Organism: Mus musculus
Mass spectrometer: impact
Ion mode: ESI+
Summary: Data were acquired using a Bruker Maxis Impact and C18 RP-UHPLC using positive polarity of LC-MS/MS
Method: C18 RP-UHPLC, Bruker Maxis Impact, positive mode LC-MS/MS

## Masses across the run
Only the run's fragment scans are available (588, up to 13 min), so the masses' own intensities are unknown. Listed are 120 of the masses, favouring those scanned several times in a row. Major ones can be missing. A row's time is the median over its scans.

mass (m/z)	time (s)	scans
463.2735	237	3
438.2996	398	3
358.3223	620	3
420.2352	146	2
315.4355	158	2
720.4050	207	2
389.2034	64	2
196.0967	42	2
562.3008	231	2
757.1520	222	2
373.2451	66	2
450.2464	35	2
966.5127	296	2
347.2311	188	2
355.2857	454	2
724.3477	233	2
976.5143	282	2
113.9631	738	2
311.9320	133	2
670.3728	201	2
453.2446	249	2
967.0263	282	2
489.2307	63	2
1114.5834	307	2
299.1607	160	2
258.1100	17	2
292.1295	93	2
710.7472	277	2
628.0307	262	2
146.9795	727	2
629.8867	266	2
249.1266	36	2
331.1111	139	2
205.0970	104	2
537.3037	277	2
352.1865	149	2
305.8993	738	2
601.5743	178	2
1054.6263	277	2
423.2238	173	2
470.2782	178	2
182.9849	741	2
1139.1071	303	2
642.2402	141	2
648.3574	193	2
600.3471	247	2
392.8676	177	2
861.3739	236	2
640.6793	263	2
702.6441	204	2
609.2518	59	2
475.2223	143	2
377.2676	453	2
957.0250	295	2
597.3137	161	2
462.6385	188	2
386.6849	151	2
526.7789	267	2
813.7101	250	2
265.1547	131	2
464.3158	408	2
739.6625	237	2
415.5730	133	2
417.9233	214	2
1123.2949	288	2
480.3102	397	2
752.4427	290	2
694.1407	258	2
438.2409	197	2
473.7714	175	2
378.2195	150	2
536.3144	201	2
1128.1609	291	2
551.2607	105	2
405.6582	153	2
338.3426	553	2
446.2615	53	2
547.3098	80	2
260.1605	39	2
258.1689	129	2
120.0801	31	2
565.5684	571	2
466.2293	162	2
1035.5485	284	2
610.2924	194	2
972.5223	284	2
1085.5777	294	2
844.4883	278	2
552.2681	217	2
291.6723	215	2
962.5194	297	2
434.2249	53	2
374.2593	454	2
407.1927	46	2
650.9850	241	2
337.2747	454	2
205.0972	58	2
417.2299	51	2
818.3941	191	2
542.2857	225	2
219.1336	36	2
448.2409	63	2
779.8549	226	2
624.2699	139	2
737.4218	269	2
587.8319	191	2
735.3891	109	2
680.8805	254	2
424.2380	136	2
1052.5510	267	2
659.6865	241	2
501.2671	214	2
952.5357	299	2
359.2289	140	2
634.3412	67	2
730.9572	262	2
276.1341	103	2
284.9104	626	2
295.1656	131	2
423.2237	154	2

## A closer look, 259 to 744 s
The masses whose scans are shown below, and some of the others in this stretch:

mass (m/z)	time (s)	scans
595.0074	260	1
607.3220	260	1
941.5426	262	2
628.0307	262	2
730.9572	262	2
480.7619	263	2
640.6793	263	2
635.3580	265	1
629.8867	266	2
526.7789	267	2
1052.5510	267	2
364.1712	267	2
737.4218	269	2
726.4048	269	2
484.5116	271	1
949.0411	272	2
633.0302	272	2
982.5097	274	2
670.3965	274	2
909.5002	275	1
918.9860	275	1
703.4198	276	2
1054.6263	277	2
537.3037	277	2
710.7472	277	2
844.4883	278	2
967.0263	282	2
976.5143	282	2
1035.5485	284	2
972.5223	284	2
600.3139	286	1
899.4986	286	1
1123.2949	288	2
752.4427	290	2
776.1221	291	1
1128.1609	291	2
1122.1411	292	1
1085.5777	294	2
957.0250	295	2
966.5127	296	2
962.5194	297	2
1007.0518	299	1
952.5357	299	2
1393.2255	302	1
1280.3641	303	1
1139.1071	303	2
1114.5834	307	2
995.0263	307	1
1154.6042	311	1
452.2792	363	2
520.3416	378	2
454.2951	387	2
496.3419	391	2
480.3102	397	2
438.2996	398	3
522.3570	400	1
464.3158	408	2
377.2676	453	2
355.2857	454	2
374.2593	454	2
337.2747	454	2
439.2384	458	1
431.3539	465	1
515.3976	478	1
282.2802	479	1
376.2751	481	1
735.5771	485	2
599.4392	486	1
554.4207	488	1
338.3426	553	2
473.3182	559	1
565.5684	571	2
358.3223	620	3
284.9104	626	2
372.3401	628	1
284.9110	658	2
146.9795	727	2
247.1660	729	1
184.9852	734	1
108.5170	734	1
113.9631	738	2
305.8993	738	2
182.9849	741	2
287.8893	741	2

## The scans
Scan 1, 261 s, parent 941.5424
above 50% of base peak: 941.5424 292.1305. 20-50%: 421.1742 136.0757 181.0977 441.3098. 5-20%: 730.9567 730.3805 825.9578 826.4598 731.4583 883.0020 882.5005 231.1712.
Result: By mass alone: 136.0757 C8H10NO+.

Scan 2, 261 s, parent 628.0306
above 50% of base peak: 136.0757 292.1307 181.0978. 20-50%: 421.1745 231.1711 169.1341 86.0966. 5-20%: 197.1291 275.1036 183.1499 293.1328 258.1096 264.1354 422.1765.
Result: By mass alone: 169.1341 C9H17N2O+, 136.0757 C8H10NO+, 86.0966 C5H12N+.

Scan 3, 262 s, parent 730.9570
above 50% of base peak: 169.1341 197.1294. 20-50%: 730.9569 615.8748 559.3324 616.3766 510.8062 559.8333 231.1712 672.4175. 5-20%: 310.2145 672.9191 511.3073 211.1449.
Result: By mass alone: 169.1341 C9H17N2O+.

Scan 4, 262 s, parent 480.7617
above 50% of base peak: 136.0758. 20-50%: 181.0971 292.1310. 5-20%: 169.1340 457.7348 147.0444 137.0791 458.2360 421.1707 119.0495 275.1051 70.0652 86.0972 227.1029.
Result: By mass alone: 169.1340 C9H17N2O+, 136.0758 C8H10NO+, 70.0652 C4H8N+.

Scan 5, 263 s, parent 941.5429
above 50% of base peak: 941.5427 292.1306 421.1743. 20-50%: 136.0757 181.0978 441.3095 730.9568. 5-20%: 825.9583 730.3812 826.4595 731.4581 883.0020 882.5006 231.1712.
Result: By mass alone: 136.0757 C8H10NO+.

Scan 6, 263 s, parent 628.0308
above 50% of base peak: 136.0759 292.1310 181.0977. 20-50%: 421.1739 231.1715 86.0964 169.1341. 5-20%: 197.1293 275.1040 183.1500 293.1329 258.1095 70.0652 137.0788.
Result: By mass alone: 169.1341 C9H17N2O+, 136.0759 C8H10NO+, 86.0964 C5H12N+, 70.0652 C4H8N+.

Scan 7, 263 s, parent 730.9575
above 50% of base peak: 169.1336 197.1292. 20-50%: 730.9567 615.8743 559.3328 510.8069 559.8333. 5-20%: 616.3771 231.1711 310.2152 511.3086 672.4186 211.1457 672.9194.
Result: By mass alone: 169.1336 C9H17N2O+.

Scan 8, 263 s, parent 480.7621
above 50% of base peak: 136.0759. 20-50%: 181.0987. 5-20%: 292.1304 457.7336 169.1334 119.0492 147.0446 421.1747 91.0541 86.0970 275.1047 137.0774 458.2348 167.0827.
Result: By mass alone: 169.1334 C9H17N2O+, 136.0759 C8H10NO+, 91.0541 C7H7+, 86.0970 C5H12N+.

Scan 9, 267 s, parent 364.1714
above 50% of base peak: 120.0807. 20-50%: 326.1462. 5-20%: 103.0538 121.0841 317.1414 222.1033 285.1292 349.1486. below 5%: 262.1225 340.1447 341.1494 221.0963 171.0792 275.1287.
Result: By mass alone: 103.0538 C8H7+.

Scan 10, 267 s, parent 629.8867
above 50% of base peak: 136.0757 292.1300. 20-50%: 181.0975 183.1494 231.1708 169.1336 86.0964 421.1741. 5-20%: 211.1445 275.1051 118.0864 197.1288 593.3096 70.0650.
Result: By mass alone: 169.1336 C9H17N2O+, 136.0757 C8H10NO+, 118.0864 C5H12NO2+, 86.0964 C5H12N+, 70.0650 C4H8N+.

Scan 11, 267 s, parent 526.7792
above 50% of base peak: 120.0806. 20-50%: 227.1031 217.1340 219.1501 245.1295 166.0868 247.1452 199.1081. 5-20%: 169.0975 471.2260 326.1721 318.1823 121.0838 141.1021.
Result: By mass alone: 166.0868 C9H12NO2+, 141.1021 C7H13N2O+.

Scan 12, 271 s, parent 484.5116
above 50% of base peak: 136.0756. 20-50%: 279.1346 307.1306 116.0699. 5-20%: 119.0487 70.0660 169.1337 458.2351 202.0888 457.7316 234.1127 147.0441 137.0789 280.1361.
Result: By mass alone: 169.1337 C9H17N2O+, 136.0756 C8H10NO+, 116.0699 C5H10NO2+.

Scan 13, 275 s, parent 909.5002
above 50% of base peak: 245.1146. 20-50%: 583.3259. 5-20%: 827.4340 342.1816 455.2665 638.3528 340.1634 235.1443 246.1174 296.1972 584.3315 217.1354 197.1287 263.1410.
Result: Not annotated.

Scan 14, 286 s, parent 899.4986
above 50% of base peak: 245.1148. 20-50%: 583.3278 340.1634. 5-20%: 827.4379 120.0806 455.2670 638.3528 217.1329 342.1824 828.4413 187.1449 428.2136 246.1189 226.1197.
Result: No confident match or formula.

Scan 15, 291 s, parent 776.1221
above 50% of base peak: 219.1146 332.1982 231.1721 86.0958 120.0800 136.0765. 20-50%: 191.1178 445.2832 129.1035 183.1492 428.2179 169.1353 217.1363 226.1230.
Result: By mass alone: 86.0958 C5H12N+.

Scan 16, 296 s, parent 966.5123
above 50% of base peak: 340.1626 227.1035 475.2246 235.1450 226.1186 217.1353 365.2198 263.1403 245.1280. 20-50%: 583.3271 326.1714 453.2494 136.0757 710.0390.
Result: By mass alone: 136.0757 C8H10NO+.

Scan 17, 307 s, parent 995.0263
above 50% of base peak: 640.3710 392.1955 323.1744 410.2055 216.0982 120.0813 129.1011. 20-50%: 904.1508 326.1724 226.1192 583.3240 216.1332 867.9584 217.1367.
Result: No annotation.

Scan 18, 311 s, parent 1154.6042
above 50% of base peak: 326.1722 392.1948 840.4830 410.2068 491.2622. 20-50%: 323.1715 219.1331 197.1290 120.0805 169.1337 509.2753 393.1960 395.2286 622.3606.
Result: By mass alone: 169.1337 C9H17N2O+.

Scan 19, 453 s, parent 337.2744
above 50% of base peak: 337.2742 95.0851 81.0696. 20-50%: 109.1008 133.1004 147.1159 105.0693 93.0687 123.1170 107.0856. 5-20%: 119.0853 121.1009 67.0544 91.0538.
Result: Tentatively the lipid MG 18:2 (C21H38O4, [M+H-H2O]+).
Peak assignments: 67.0544: C5H7+; 81.0696: C6H9+; 91.0538: C7H7+; 93.0687: C7H9+; 95.0851: C7H11+; 105.0693: C8H9+; 107.0856: C8H11+; 109.1008: C8H13+; 119.0853: C9H11+; 121.1009: C9H13+; 123.1170: C9H15+; 133.1004: C10H13+; 147.1159: C11H15+; 337.2742: precursor

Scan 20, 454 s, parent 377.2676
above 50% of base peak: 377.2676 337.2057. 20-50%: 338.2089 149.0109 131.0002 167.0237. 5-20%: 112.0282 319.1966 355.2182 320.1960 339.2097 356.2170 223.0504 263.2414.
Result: Composition C21H38NaO4+; not identified further. This ion alone may not settle the call. Some main peaks are unassigned, so the spectrum may be mixed.

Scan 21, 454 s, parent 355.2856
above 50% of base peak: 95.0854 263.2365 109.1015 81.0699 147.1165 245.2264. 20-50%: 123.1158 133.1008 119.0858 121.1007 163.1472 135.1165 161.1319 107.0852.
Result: Elutes with scan 19, and the two masses fit one molecule, C21H38O4, as [M+H-H2O]+ there and [M+H]+ here. That would make the ion C21H39O4+.
Peak assignments: 81.0699: C6H9+; 95.0854: C7H11+; 107.0852: C8H11+; 109.1015: C8H13+; 119.0858: C9H11+; 121.1007: C9H13+; 123.1158: C9H15+; 133.1008: C10H13+; 135.1165: C10H15+; 147.1165: C11H15+; 161.1319: C12H17+; 163.1472: C12H19+; 245.2264: C18H29+; 263.2365: C18H31O+ loss of C3H8O3

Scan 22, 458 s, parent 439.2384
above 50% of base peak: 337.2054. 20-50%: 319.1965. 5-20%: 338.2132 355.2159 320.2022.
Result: Candidate ion formulas, none certain: C21H35N4O4S+, score 0.10.

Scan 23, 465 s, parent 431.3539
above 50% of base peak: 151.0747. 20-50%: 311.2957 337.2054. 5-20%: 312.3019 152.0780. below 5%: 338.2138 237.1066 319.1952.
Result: Likely formula C28H46O3 ([M+H]+, ion C28H47O3+). Likely class: Prenol lipids. This scan alone may not settle the call.
Peak assignments: 151.0747: C9H11O2+
Ranked candidates for C28H46O3 [M+H]+: Cc1c(O)cc2c(c1C)OC(C)(C(=O)CCC(C)CCCC(C)CCCC(C)C)CC2 (in silico): 0.07; Cc1c(O)cc2c(c1C)OC(C)(CCCC(C)CCCC(C)CCCC(C)C)CC2=O: 0.04; none of these: 0.89

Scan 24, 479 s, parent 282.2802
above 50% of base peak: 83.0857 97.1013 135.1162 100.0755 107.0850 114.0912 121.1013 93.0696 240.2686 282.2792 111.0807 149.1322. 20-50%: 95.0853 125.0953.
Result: Tentatively the lipid FA 18:1 amide (C18H35NO, [M+H]+).
Peak assignments: 83.0857: C6H11+; 93.0696: C7H9+; 95.0853: C7H11+; 97.1013: C7H13+; 100.0755: C5H10NO+; 107.0850: C8H11+; 111.0807: C7H11O+; 114.0912: C6H12NO+; 121.1013: C9H13+; 125.0953: C8H13O+; 135.1162: C10H15+; 149.1322: C11H17+; 240.2686: C16H34N+ loss of C2H2O; 282.2792: precursor

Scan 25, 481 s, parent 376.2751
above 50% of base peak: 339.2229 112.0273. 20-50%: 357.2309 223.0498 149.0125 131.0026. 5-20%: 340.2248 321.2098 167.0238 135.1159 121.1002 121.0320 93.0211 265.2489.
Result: By mass alone: 135.1159 C10H15+, 121.1002 C9H13+.

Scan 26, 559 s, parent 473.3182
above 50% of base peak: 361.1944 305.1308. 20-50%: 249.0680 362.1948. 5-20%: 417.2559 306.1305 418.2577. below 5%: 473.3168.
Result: Likely formula C29H45O3P ([M+H]+, ion C29H46O3P+).

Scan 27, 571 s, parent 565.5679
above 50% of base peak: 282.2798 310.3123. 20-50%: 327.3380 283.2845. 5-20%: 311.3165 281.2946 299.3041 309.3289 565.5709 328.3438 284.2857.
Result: [M+H]+ of C36H72N2O2; probably N-[2-(hexadecanoylamino)ethyl]octadecanamide, CCCCCCCCCCCCCCCCCC(=O)NCCNC(=O)CCCCCCCCCCCCCCC or a near isomer. Likely class: Fatty Acyls.
Peak assignments: 281.2946: C18H37N2+; 282.2798: C18H36NO+; 299.3041: C18H39N2O+; 327.3380: C20H43N2O+; 565.5709: precursor

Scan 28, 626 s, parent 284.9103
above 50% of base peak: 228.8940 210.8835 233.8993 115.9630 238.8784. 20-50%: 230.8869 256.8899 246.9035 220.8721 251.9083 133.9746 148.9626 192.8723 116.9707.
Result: Reads as inorganic or metal-containing ion.

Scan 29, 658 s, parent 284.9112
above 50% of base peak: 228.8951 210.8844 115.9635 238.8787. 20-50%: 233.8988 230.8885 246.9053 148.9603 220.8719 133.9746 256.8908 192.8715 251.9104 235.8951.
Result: Reads as inorganic or metal-containing ion.

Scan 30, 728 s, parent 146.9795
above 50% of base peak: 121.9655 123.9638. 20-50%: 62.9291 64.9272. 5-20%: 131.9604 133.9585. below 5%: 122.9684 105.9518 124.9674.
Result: Reads as inorganic or metal-containing ion.

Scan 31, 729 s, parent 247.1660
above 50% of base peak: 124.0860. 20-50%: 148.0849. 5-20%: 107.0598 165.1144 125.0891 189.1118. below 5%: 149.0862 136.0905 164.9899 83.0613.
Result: Ion formula probably C12H19N6+. This scan alone may not settle the call.
Peak assignments: 107.0598: C6H7N2+; 124.0860: C6H10N3+; 189.1118: C10H13N4+ loss of C2H6N2

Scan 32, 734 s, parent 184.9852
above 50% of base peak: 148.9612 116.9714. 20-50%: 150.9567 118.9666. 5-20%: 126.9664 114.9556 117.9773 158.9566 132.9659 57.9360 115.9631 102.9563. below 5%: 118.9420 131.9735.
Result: Reads as inorganic or metal-containing ion.

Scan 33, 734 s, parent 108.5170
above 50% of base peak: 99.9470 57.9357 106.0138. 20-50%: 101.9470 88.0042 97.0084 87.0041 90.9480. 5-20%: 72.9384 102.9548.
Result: Reads as inorganic or metal-containing ion. This scan alone may not settle the call.

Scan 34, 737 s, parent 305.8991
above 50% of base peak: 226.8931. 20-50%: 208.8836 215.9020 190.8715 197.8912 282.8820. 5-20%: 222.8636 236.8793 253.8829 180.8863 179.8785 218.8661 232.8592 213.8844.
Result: Reads as inorganic or metal-containing ion.

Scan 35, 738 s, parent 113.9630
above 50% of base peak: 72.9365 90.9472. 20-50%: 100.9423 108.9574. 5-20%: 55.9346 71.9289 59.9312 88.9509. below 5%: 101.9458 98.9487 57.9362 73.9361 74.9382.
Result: Reads as inorganic or metal-containing ion.

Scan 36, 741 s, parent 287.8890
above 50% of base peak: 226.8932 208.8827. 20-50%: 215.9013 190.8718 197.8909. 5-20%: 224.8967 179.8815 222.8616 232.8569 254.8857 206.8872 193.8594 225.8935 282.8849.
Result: Reads as inorganic or metal-containing ion.

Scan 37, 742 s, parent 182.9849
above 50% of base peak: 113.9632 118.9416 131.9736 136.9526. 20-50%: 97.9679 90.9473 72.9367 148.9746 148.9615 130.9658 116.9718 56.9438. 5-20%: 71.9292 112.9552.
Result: Reads as inorganic or metal-containing ion.

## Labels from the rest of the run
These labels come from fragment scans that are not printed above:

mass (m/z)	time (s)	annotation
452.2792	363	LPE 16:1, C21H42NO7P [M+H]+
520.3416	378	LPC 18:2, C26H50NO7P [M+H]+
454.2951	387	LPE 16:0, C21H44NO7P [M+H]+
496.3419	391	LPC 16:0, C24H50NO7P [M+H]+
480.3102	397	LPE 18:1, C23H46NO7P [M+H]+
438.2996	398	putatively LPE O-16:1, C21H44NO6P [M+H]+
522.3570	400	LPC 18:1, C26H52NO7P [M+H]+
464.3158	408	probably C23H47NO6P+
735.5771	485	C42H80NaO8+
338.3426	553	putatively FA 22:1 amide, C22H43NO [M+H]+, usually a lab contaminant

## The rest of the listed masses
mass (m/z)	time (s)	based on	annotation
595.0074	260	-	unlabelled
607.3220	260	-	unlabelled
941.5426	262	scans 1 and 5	unlabelled
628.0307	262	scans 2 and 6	unlabelled
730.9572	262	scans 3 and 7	unlabelled
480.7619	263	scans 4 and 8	unlabelled
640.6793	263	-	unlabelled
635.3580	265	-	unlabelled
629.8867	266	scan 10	unlabelled
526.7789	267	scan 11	unlabelled
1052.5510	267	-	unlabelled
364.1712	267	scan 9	unlabelled
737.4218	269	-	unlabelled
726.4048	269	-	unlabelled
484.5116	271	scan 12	unlabelled
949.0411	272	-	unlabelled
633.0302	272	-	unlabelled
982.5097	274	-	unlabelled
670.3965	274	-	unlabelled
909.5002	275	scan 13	unlabelled
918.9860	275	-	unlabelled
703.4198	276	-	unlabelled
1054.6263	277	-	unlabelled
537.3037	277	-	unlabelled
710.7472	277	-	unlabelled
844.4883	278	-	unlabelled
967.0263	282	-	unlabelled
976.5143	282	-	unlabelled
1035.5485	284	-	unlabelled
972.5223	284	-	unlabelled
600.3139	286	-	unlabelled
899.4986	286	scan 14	unlabelled
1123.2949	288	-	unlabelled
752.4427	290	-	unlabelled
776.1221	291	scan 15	unlabelled
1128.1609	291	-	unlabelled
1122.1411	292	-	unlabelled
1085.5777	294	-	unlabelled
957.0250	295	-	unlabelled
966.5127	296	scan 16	unlabelled
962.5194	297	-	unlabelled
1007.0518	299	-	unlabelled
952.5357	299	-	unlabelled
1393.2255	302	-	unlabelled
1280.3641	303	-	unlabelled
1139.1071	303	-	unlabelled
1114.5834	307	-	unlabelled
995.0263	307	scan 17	unlabelled
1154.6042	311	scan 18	unlabelled
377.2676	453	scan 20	probably C21H38NaO4+ (the spectrum may be mixed)
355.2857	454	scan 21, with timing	probably [M+H]+ of the molecule that gives 337.2747 (tentatively MG 18:2)
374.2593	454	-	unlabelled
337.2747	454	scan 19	tentatively MG 18:2, C21H38O4 [M+H-H2O]+
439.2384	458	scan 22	unlabelled
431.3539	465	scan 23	probably C28H46O3 [M+H]+
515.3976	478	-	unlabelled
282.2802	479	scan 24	tentatively FA 18:1 amide, C18H35NO [M+H]+, usually a lab contaminant
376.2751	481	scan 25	unlabelled
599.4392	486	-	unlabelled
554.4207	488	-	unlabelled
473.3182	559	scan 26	probably C29H45O3P [M+H]+
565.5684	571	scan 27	likely N-[2-(hexadecanoylamino)ethyl]octadecanamide or an isomer, C36H72N2O2 [M+H]+, usually a lab contaminant
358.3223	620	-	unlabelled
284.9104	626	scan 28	probably an inorganic or metal-containing ion
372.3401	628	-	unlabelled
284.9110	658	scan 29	probably an inorganic or metal-containing ion
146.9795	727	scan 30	probably an inorganic or metal-containing ion
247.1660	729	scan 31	tentatively C12H19N6+
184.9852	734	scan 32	probably an inorganic or metal-containing ion
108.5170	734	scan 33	probably an inorganic or metal-containing ion
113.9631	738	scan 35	probably an inorganic or metal-containing ion
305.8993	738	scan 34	probably an inorganic or metal-containing ion
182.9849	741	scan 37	probably an inorganic or metal-containing ion
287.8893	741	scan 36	probably an inorganic or metal-containing ion

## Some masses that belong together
- At 454 s, 2 masses probably come from one molecule, tentatively MG 18:2 (C21H38O4): 337.2747 [M+H-H2O]+ and 355.2857 [M+H]+.